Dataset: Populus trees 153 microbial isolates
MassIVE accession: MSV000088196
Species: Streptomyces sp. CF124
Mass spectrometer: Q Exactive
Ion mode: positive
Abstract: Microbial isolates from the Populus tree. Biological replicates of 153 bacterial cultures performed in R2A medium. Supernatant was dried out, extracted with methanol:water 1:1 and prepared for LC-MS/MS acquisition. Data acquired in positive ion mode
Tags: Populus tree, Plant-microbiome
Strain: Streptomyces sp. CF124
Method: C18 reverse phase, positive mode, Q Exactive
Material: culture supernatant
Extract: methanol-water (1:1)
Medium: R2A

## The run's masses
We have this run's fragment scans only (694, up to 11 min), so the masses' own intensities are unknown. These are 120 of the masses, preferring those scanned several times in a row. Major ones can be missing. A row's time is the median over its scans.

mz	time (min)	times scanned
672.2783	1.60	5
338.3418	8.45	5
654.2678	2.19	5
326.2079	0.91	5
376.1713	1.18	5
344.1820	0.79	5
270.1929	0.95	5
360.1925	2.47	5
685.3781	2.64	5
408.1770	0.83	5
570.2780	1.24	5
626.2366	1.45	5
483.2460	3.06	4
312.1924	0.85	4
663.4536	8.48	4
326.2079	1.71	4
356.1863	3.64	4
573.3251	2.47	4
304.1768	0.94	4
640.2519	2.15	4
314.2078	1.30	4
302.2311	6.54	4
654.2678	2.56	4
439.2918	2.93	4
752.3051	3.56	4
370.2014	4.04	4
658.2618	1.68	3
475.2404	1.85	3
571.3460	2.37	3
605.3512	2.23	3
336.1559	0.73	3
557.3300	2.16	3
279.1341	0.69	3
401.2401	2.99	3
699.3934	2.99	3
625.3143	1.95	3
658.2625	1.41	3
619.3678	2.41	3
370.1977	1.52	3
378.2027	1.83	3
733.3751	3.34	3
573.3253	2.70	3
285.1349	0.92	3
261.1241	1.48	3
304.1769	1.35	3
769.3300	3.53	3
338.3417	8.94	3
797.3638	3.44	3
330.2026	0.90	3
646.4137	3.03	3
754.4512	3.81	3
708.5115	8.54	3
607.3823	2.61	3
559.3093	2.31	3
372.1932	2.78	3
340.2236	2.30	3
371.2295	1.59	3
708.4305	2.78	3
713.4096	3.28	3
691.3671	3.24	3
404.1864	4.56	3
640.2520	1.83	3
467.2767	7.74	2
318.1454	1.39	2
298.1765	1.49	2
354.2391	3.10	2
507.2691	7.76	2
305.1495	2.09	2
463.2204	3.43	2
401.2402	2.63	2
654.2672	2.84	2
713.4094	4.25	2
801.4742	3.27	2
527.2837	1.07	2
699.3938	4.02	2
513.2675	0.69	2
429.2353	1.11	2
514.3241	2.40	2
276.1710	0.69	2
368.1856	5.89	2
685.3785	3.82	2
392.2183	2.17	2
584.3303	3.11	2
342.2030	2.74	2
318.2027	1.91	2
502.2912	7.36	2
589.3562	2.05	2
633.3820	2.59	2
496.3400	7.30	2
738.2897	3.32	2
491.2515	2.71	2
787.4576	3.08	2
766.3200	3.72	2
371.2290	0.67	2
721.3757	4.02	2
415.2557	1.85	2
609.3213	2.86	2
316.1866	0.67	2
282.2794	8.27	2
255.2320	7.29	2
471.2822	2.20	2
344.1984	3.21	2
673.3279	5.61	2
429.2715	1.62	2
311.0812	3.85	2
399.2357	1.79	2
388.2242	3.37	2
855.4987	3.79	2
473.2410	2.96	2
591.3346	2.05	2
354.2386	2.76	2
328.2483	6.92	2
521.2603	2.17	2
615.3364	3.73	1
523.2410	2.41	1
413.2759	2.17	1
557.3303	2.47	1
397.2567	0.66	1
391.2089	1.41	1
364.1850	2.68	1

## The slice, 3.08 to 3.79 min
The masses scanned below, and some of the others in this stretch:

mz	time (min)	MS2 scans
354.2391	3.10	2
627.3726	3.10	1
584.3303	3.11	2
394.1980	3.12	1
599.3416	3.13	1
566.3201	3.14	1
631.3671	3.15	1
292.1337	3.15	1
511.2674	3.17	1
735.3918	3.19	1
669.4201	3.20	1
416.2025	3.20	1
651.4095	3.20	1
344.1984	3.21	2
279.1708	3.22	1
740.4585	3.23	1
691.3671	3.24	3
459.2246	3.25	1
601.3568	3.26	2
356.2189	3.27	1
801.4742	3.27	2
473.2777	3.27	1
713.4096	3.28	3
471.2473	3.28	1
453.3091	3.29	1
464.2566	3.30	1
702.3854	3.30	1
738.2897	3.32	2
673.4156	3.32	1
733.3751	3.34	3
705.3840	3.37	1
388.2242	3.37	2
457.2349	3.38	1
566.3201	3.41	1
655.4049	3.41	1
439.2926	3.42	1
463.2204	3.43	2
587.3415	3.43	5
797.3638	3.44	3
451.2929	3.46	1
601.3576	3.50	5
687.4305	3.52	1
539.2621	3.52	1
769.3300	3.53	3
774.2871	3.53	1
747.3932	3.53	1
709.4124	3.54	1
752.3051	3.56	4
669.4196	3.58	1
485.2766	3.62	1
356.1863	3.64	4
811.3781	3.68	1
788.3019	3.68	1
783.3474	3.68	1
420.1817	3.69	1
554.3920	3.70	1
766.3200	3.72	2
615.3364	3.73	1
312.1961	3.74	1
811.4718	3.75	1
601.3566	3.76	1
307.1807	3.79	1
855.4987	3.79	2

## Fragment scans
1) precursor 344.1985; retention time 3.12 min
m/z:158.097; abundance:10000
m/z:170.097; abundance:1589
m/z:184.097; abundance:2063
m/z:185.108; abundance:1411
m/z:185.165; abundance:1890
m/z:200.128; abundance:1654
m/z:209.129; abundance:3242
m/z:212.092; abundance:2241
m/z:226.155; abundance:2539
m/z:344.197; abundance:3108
Ion C19H26N3O3+, likely [M+H]+ of C19H25N3O3; structure open. (p = 0.95).
Peaks: 344.197 C19H26N3O3+ (precursor); 226.155 C11H20N3O2+; 209.129 C11H17N2O2+; 200.128 C10H18NO3+; 185.165 C10H21N2O+; 185.108 C12H13N2+; 184.097 C9H14NO3+; 170.097 C12H12N+; 158.097 C11H12N+

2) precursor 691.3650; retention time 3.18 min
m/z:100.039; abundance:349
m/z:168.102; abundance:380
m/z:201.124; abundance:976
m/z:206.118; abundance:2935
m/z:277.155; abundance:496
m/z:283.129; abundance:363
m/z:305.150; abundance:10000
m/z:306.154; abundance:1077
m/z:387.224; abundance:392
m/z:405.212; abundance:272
Best ion formula, uncertain: C33H51N6O10+. (p = 0.51).
Peaks: 305.150 C16H21N2O4+; 277.155 C15H21N2O3+; 206.118 C12H16NO2+

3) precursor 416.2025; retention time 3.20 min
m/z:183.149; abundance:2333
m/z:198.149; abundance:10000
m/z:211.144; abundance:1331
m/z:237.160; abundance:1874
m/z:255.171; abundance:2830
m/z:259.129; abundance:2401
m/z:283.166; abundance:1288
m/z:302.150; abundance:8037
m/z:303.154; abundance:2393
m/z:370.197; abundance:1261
Best ion formula, uncertain: C18H30N3O8+. (p = 0.57).
Peaks: 370.197 C17H28N3O6+ (loss of CH2O2); 302.150 C16H20N3O3+; 283.166 C14H23N2O4+; 259.129 C11H19N2O5+; 255.171 C13H23N2O3+; 237.160 C13H21N2O2+; 211.144 C11H19N2O2+; 198.149 C11H20NO2+; 183.149 C10H19N2O+

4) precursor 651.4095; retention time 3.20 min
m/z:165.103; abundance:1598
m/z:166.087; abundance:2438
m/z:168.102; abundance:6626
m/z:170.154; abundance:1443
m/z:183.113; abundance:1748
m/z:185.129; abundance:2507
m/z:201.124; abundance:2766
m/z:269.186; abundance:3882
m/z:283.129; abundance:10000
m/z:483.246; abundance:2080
Fragments with one fitting formula: 170.154 C10H20NO+, 165.103 C9H13N2O+.

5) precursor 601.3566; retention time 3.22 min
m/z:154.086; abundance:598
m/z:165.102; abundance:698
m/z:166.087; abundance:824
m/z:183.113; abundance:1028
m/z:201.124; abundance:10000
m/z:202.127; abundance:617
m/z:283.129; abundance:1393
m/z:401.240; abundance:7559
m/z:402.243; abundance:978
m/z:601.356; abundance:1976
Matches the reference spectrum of deferrioxamine E. Formula C27H48N6O9, ion [M+H]+, structure O=C1CCC(=O)N(O)CCCCCNC(=O)CCC(=O)N(O)CCCCCNC(=O)CCC(=O)N(O)CCCCCN1.
Peaks: 601.356 C27H49N6O9+ (precursor); 401.240 C18H33N4O6+; 283.129 C13H19N2O5+; 183.113 C9H15N2O2+; 166.087 C9H12NO2+; 165.102 C9H13N2O+; 154.086 C8H12NO2+

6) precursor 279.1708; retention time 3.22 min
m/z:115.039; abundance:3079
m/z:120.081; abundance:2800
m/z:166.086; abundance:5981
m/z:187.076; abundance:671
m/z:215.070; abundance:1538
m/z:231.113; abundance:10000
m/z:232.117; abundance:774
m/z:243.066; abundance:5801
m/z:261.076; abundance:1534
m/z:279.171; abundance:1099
Tentatively H-Leu-Phe-OH, CC(C)CC(N)C(=O)NC(Cc1ccccc1)C(=O)O or a related isomer (C15H22N2O3, [M+H]+). (p = 0.56). Likely class: Carboxylic acids and derivatives.
Peaks: 279.171 C15H23N2O3+ (precursor); 231.113 C13H15N2O2+; 187.076 C12H11O2+; 166.086 C9H12NO2+; 120.081 C8H10N+; 115.039 C5H7O3+

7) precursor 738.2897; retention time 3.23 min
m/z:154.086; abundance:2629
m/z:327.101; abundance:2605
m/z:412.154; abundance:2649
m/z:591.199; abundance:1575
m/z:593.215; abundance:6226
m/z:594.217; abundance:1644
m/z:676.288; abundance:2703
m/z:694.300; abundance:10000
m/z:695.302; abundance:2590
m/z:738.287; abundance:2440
Losses from the precursor: CO2 to 694.300. Fragments with one fitting formula: 154.086 C8H12NO2+. Tentative formulas, best first: C38H48N3O8S2+ 0.11.

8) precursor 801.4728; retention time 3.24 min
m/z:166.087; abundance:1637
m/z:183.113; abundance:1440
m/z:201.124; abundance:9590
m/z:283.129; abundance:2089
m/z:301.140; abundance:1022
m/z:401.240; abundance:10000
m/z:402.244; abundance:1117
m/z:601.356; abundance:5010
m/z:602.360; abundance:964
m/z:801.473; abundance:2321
Best ion formula, uncertain: C36H65N8O12+. (p = 0.75).
Peaks: 801.473 C36H65N8O12+ (precursor); 601.356 C27H49N6O9+; 301.140 C13H21N2O6+; 283.129 C13H19N2O5+; 183.113 C9H15N2O2+; 166.087 C9H12NO2+

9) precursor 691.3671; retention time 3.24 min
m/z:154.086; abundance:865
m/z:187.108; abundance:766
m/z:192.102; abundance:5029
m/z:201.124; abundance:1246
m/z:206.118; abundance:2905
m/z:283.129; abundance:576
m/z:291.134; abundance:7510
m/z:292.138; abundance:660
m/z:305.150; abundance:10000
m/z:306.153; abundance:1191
Best ion formula, uncertain: C33H51N6O10+. (p = 0.51).
Peaks: 305.150 C16H21N2O4+; 291.134 C15H19N2O4+; 283.129 C13H19N2O5+; 206.118 C12H16NO2+; 192.102 C11H14NO2+; 187.108 C8H15N2O3+; 154.086 C8H12NO2+

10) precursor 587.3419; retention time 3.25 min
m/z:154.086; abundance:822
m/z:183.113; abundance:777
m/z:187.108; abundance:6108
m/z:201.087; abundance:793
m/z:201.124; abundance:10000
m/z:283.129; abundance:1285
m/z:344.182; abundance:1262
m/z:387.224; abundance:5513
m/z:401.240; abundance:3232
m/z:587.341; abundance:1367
C26H46N6O9, seen as [M+H]+. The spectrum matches desmethylenylnocardamine, O=C1CCC(=O)N(O)CCCCCNC(=O)CCC(=O)N(O)CCCCNC(=O)CCC(=O)N(O)CCCCCN1 (MSI level 2).
Peaks: 587.341 C26H47N6O9+ (precursor); 401.240 C18H33N4O6+; 387.224 C17H31N4O6+; 283.129 C13H19N2O5+; 187.108 C8H15N2O3+; 183.113 C9H15N2O2+; 154.086 C8H12NO2+

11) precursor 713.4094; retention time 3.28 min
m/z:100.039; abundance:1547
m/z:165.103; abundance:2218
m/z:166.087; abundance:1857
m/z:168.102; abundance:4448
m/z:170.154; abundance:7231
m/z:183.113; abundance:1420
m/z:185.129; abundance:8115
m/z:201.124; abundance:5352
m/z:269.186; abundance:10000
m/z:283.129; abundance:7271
Fragments with one fitting formula: 170.154 C10H20NO+, 168.102 C9H14NO2+, 166.087 C9H12NO2+, 165.103 C9H13N2O+, 100.039 C4H6NO2+. Tentative formulas, best first: C33H57N6O11+ 0.21.

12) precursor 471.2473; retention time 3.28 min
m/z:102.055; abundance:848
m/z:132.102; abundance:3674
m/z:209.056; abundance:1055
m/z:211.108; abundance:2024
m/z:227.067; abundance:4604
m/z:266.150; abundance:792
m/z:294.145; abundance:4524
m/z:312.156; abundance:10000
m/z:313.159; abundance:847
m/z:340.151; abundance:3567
Best ion formula, uncertain: C21H35N4O8+. (p = 0.58).
Peaks: 340.151 C15H22N3O6+; 312.156 C14H22N3O5+; 294.145 C14H20N3O4+; 266.150 C13H20N3O3+; 227.067 C9H11N2O5+; 211.108 C10H15N2O3+; 209.056 C9H9N2O4+; 132.102 C6H14NO2+; 102.055 C4H8NO2+

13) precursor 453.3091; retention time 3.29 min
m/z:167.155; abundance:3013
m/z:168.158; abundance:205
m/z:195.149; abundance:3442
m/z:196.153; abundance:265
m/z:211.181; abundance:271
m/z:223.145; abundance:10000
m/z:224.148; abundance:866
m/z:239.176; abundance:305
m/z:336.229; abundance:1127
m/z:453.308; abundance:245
Ion C23H41N4O5+, likely [M+H]+ of C23H40N4O5; structure open. (p = 0.73).
Peaks: 453.308 C23H41N4O5+ (precursor); 336.229 C18H30N3O3+; 223.145 C12H19N2O2+; 195.149 C11H19N2O+; 167.155 C10H19N2+

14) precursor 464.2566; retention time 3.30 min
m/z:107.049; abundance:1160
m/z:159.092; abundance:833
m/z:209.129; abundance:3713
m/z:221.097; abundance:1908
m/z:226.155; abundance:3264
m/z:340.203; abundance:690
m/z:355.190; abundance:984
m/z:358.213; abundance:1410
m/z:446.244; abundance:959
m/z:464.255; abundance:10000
Fragments with one fitting formula: 159.092 C10H11N2+, 107.049 C7H7O+. Commonly read as 159.092 (tryptophan immonium), though other structures fit.

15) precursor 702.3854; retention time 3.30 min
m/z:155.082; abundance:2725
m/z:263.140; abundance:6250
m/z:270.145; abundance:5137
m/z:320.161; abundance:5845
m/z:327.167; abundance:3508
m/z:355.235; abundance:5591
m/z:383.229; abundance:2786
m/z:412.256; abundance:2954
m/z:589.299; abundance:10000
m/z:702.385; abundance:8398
Fragments with one fitting formula: 155.082 C7H11N2O2+. Tentative formulas, best first: C37H51F3N5O5+ 0.15.

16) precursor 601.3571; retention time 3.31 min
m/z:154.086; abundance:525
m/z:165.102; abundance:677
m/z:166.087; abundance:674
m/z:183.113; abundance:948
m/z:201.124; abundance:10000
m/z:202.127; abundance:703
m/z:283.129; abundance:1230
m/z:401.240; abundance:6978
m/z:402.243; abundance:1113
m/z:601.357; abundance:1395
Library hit: deferrioxamine E; C27H48N6O9; [M+H]+; O=C1CCC(=O)N(O)CCCCCNC(=O)CCC(=O)N(O)CCCCCNC(=O)CCC(=O)N(O)CCCCCN1.
Peaks: 601.357 C27H49N6O9+ (precursor); 401.240 C18H33N4O6+; 283.129 C13H19N2O5+; 183.113 C9H15N2O2+; 166.087 C9H12NO2+; 165.102 C9H13N2O+; 154.086 C8H12NO2+

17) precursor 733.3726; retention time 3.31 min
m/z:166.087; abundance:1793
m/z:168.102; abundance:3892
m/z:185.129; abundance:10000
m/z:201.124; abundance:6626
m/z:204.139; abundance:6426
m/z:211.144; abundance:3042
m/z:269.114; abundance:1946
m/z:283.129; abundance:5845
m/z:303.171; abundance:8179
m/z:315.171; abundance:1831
Fragments with one fitting formula: 166.087 C9H12NO2+. Tentative formulas, best first: C38H57N2O10S+ 0.10.

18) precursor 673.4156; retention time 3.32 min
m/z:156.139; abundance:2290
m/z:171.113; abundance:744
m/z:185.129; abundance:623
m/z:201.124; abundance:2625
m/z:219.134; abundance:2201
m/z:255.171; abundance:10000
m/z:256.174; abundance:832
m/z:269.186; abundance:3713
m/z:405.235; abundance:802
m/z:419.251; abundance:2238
Fragments with one fitting formula: 171.113 C8H15N2O2+, 156.139 C9H18NO+.

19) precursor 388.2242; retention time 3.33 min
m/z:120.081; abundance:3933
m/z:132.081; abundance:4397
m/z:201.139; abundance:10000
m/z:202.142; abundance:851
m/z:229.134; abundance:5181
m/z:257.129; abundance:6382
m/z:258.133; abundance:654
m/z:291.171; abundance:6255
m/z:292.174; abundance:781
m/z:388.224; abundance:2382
Ion C21H30N3O4+, likely [M+H]+ of C21H29N3O4; structure open. (p = 0.87).
Peaks: 388.224 C21H30N3O4+ (precursor); 291.171 C16H23N2O3+ (loss of C5H7NO); 257.129 C15H17N2O2+; 229.134 C14H17N2O+; 201.139 C13H17N2+; 132.081 C9H10N+; 120.081 C8H10N+

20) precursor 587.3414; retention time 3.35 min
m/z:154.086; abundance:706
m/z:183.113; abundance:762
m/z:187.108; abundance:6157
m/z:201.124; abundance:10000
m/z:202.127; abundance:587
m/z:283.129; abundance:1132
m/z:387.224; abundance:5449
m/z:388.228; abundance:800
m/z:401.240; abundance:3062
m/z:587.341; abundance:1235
Putatively desmethylenylnocardamine (C26H46N6O9, [M+H]+): O=C1CCC(=O)N(O)CCCCCNC(=O)CCC(=O)N(O)CCCCNC(=O)CCC(=O)N(O)CCCCCN1.
Peaks: 587.341 C26H47N6O9+ (precursor); 401.240 C18H33N4O6+; 387.224 C17H31N4O6+; 283.129 C13H19N2O5+; 187.108 C8H15N2O3+; 183.113 C9H15N2O2+; 154.086 C8H12NO2+

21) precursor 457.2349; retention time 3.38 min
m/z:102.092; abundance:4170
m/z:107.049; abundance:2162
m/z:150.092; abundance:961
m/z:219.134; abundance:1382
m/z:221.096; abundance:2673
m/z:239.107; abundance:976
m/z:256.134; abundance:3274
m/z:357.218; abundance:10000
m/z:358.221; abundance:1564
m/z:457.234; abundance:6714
Fragments with one fitting formula: 150.092 C9H12NO+, 107.049 C7H7O+, 102.092 C5H12NO+. Tentative formulas, best first: C25H33N2O6+ 0.21.

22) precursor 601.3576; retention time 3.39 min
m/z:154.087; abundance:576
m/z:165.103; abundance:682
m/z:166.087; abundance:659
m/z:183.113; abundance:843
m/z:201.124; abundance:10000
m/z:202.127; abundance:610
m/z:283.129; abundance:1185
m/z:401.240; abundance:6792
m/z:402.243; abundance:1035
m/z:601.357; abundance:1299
Putatively deferrioxamine E (C27H48N6O9, [M+H]+): O=C1CCC(=O)N(O)CCCCCNC(=O)CCC(=O)N(O)CCCCCNC(=O)CCC(=O)N(O)CCCCCN1.
Peaks: 601.357 C27H49N6O9+ (precursor); 401.240 C18H33N4O6+; 283.129 C13H19N2O5+; 183.113 C9H15N2O2+; 166.087 C9H12NO2+; 165.103 C9H13N2O+; 154.087 C8H12NO2+

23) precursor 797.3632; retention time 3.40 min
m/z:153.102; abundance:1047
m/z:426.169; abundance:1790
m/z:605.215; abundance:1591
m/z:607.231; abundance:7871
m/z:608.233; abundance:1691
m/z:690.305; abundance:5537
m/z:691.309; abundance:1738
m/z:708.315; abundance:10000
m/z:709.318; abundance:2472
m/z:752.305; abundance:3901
Losses from the precursor: C2H7N to 752.305. Fragments with one fitting formula: 153.102 C8H13N2O+.

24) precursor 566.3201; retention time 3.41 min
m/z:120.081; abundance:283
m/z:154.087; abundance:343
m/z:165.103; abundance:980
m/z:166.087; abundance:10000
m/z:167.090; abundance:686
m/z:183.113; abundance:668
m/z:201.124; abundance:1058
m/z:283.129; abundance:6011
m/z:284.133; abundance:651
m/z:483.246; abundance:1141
Best ion formula, uncertain: C27H44N5O8+. Another ion of the same compound would help confirm this. (p = 0.56).
Peaks: 483.246 C22H35N4O8+ (loss of C5H9N); 283.129 C13H19N2O5+; 183.113 C9H15N2O2+; 166.087 C9H12NO2+; 165.103 C9H13N2O+

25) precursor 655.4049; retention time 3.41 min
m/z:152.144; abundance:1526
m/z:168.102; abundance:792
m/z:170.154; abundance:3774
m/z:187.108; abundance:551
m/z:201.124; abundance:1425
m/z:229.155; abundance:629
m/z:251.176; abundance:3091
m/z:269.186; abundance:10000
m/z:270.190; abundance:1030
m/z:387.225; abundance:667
Fragments with one fitting formula: 170.154 C10H20NO+, 152.144 C10H18N+.

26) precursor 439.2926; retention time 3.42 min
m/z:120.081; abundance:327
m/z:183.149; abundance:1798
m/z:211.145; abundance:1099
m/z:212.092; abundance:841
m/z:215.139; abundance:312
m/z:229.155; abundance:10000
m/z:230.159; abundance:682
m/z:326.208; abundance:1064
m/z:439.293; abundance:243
Ion C22H39N4O5+, likely [M+H]+ of C22H38N4O5; structure open. (p = 0.95). Likely class: Polypeptides.
Ranked candidates for C22H38N4O5 [M+H]+: CC(C)CC(N)C(=O)N1CCCC1C(=O)N1CCCC1C(=O)NC(CC(C)C)C(=O)O: 0.13; CCC(C)C(N)C(=O)N1CCCC1C(=O)N1CCCC1C(=O)NC(CC(C)C)C(=O)O (in silico): 0.06; CCC(C)C(N)C(=O)N1CCCC1C(=O)N1CCCC1C(=O)NC(C(=O)O)C(C)CC (in silico): 0.05; CCC(C)C(NC(=O)C1CCCN1C(=O)C1CCCN1C(=O)C(N)CC(C)C)C(=O)O (in silico): 0.04; other: 0.72
Peaks: 439.293 C22H39N4O5+ (precursor); 326.208 C16H28N3O4+; 229.155 C11H21N2O3+; 212.092 C10H14NO4+; 211.145 C11H19N2O2+; 183.149 C10H19N2O+

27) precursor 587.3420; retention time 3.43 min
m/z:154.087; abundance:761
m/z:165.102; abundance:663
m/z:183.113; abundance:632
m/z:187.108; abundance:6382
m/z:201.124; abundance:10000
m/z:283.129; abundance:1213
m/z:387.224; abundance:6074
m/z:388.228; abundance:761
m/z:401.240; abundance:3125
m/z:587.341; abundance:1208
Neutral formula C26H46N6O9 ([M+H]+); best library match desmethylenylnocardamine, SMILES O=C1CCC(=O)N(O)CCCCCNC(=O)CCC(=O)N(O)CCCCNC(=O)CCC(=O)N(O)CCCCCN1.
Peaks: 587.341 C26H47N6O9+ (precursor); 401.240 C18H33N4O6+; 387.224 C17H31N4O6+; 283.129 C13H19N2O5+; 187.108 C8H15N2O3+; 183.113 C9H15N2O2+; 165.102 C9H13N2O+; 154.087 C8H12NO2+

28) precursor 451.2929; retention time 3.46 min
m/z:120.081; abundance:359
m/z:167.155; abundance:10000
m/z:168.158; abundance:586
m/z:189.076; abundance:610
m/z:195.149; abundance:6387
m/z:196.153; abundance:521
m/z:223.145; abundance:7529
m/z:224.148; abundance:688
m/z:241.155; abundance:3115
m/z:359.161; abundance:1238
Best ion formula, uncertain: C23H39N4O5+. (p = 0.73).
Peaks: 241.155 C12H21N2O3+; 223.145 C12H19N2O2+; 195.149 C11H19N2O+; 189.076 C8H13O5+; 167.155 C10H19N2+

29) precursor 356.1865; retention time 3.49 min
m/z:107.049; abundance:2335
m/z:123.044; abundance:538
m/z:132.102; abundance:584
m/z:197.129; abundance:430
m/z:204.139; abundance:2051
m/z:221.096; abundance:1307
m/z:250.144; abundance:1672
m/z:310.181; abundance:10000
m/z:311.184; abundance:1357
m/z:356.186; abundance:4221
Composition C21H26NO4+; not identified further. (p = 1.00).
Peaks: 356.186 C21H26NO4+ (precursor); 310.181 C20H24NO2+ (loss of CH2O2); 250.144 C14H20NO3+; 221.096 C16H13O+; 204.139 C13H18NO+; 132.102 C6H14NO2+; 123.044 C7H7O2+; 107.049 C7H7O+

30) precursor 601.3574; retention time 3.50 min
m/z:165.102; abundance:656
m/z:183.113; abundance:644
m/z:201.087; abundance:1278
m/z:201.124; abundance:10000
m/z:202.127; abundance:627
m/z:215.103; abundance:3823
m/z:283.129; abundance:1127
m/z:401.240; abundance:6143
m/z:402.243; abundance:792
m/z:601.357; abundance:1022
Level 3: C27H48N6O9 | [M+H]+ | deferrioxamine E or isomer | O=C1CCC(=O)N(O)CCCCCNC(=O)CCC(=O)N(O)CCCCCNC(=O)CCC(=O)N(O)CCCCCN1.
Peaks: 601.357 C27H49N6O9+ (precursor); 401.240 C18H33N4O6+; 283.129 C13H19N2O5+; 183.113 C9H15N2O2+; 165.102 C9H13N2O+

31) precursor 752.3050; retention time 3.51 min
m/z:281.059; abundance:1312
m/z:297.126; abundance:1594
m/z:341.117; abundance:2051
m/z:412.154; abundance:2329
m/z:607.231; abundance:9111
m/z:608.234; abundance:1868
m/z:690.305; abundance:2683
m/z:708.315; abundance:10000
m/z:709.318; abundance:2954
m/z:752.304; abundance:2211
Losses from the precursor: CO2 to 708.315. Tentative formulas, best first: C39H50N3O8S2+ 0.17.

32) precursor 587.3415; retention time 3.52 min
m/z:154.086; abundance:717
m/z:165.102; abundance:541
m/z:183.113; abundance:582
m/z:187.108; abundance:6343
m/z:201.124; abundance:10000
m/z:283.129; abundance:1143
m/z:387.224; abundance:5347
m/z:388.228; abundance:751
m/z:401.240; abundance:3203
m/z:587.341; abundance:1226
[M+H]+, C26H46N6O9, O=C1CCC(=O)N(O)CCCCCNC(=O)CCC(=O)N(O)CCCCNC(=O)CCC(=O)N(O)CCCCCN1, desmethylenylnocardamine [level 2].
Peaks: 587.341 C26H47N6O9+ (precursor); 401.240 C18H33N4O6+; 387.224 C17H31N4O6+; 283.129 C13H19N2O5+; 187.108 C8H15N2O3+; 183.113 C9H15N2O2+; 165.102 C9H13N2O+; 154.086 C8H12NO2+

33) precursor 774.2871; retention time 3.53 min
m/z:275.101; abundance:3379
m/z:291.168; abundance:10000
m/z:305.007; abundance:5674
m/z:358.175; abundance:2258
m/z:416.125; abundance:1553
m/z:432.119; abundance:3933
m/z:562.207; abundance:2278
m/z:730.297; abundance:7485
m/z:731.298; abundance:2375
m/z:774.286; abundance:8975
Losses from the precursor: CO2 to 730.297.

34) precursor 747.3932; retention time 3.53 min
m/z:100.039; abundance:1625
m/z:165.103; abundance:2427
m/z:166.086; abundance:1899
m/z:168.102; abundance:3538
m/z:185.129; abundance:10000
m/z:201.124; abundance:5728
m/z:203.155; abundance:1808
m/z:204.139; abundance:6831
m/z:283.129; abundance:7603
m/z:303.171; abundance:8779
Fragments with one fitting formula: 165.103 C9H13N2O+, 100.039 C4H6NO2+. Tentative formulas, best first: C36H55N6O11+ 0.19.

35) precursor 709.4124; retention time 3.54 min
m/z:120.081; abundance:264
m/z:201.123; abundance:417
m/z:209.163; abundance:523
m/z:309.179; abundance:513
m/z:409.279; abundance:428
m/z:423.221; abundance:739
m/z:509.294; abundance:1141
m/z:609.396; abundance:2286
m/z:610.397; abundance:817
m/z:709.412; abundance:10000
Fragments with one fitting formula: 120.081 C8H10N+.

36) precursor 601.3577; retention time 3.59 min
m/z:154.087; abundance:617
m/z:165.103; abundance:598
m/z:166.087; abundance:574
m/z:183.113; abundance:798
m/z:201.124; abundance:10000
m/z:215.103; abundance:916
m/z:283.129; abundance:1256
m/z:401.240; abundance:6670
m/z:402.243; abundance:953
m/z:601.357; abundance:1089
Level 2: deferrioxamine E | C27H48N6O9 | [M+H]+ | C1CC(=O)N(O)CCCCCNC(=O)CCC(=O)N(O)CCCCCNC(=O)CCC(=O)N(O)CCCCCNC1=O.
Peaks: 601.357 C27H49N6O9+ (precursor); 401.240 C18H33N4O6+; 283.129 C13H19N2O5+; 183.113 C9H15N2O2+; 166.087 C9H12NO2+; 165.103 C9H13N2O+; 154.087 C8H12NO2+

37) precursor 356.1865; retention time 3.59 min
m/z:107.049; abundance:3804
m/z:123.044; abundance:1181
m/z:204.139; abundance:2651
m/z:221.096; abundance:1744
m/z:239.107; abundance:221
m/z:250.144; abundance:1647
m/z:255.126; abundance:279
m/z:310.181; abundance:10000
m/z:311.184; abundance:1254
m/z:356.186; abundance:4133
Composition C21H26NO4+; not identified further. (p = 1.00).
Peaks: 356.186 C21H26NO4+ (precursor); 310.181 C20H24NO2+ (loss of CH2O2); 250.144 C14H20NO3+; 221.096 C16H13O+; 204.139 C13H18NO+; 123.044 C7H7O2+; 107.049 C7H7O+

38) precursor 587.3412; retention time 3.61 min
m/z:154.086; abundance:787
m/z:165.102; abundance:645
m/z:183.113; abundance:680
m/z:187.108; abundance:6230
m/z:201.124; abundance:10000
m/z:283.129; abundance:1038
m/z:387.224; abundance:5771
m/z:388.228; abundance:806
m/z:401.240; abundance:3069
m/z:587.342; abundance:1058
C26H46N6O9, seen as [M+H]+. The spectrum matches desmethylenylnocardamine, O=C1CCC(=O)N(O)CCCCCNC(=O)CCC(=O)N(O)CCCCNC(=O)CCC(=O)N(O)CCCCCN1 (MSI level 2).
Peaks: 587.342 C26H47N6O9+ (precursor); 401.240 C18H33N4O6+; 387.224 C17H31N4O6+; 187.108 C8H15N2O3+; 183.113 C9H15N2O2+; 165.102 C9H13N2O+; 154.086 C8H12NO2+

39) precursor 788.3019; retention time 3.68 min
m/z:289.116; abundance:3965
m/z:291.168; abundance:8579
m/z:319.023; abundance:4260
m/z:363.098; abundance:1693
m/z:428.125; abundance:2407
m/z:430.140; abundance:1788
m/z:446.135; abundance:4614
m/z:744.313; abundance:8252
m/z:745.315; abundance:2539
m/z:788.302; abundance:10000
Losses from the precursor: CO2 to 744.313.

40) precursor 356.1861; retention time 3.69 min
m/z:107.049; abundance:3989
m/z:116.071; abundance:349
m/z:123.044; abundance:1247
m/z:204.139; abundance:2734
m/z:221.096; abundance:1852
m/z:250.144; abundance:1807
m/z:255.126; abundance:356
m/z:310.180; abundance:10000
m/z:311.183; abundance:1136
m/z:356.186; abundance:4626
Composition C21H26NO4+; not identified further. (p = 1.00).
Peaks: 356.186 C21H26NO4+ (precursor); 310.180 C20H24NO2+ (loss of CH2O2); 250.144 C14H20NO3+; 221.096 C16H13O+; 204.139 C13H18NO+; 123.044 C7H7O2+; 107.049 C7H7O+

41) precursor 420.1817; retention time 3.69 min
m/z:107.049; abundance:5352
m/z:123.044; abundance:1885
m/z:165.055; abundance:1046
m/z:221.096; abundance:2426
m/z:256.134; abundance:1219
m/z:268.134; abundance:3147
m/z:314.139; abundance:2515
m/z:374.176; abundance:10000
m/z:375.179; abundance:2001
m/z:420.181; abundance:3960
Losses from the precursor: CH2O2 to 374.176. Fragments with one fitting formula: 123.044 C7H7O2+, 107.049 C7H7O+.

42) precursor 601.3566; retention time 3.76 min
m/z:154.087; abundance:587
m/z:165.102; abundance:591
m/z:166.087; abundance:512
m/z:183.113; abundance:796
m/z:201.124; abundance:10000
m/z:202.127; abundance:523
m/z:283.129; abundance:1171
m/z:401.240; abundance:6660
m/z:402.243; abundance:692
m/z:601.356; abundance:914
C27H48N6O9, seen as [M+H]+. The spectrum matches deferrioxamine E, N1CCCCCN(O)C(=O)CCC(=O)NCCCCCN(O)C(=O)CCC(=O)NCCCCCN(O)C(=O)CCC1=O (MSI level 2).
Peaks: 601.356 C27H49N6O9+ (precursor); 401.240 C18H33N4O6+; 283.129 C13H19N2O5+; 183.113 C9H15N2O2+; 166.087 C9H12NO2+; 165.102 C9H13N2O+; 154.087 C8H12NO2+

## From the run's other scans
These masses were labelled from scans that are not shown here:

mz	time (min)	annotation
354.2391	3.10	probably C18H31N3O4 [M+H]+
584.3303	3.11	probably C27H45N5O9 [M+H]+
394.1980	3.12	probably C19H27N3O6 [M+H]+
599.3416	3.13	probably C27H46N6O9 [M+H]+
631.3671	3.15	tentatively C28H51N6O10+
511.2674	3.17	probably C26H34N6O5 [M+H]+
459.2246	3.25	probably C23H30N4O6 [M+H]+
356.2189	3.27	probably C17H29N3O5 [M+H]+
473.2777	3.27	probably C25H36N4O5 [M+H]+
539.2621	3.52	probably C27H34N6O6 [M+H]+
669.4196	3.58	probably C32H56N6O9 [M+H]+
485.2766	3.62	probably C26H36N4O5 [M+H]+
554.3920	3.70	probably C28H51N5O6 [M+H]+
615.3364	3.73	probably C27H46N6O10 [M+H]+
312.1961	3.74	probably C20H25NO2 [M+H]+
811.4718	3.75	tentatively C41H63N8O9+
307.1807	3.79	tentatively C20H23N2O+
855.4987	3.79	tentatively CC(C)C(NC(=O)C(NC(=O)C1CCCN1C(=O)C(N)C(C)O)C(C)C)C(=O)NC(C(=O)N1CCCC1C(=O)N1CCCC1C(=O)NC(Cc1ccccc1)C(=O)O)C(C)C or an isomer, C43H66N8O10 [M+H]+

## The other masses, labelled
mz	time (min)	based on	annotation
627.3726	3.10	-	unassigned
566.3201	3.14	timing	probably [M+H-H2O]+ of the molecule that gives 584.3303 (C27H45N5O9)
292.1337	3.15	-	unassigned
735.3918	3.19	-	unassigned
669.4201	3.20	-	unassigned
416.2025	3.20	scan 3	tentatively C18H30N3O8+
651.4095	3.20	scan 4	unassigned
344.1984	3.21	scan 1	probably C19H25N3O3 [M+H]+
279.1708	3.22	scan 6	tentatively H-Leu-Phe-OH or an isomer, C15H22N2O3 [M+H]+
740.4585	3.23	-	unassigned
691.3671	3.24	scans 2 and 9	tentatively C33H51N6O10+
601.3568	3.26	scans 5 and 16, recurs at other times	putatively deferrioxamine E, C27H48N6O9 [M+H]+ (perhaps background, or a peak's tail)
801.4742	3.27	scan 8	tentatively C36H65N8O12+
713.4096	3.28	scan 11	unassigned
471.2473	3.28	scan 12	tentatively C21H35N4O8+
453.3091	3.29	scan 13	probably C23H40N4O5 [M+H]+
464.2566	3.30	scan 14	unassigned
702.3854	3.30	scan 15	unassigned
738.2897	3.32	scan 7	unassigned
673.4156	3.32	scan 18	unassigned
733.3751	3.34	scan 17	unassigned
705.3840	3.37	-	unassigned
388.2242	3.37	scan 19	probably C21H29N3O4 [M+H]+
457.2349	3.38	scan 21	unassigned
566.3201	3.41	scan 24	tentatively C27H44N5O8+
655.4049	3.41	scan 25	unassigned
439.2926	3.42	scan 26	probably C22H38N4O5 [M+H]+
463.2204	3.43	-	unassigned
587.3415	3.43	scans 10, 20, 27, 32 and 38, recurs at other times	putatively desmethylenylnocardamine, C26H46N6O9 [M+H]+ (perhaps background, or a peak's tail)
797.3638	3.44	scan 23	unassigned
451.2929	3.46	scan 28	tentatively C23H39N4O5+
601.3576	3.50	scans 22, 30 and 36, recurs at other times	putatively deferrioxamine E, C27H48N6O9 [M+H]+ (perhaps background, or a peak's tail)
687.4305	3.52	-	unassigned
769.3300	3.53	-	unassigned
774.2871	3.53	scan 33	unassigned
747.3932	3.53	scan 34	unassigned
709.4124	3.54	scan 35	unassigned
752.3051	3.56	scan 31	unassigned
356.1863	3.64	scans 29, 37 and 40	C21H26NO4+
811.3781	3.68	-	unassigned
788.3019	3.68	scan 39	unassigned
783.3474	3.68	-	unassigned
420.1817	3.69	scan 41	unassigned
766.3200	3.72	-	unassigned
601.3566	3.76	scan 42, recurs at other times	putatively deferrioxamine E, C27H48N6O9 [M+H]+ (perhaps background, or a peak's tail)

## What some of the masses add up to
- At 3.11 min, 2 masses probably come from one molecule, C27H45N5O9: 584.3303 [M+H]+ and 566.3201 [M+H-H2O]+.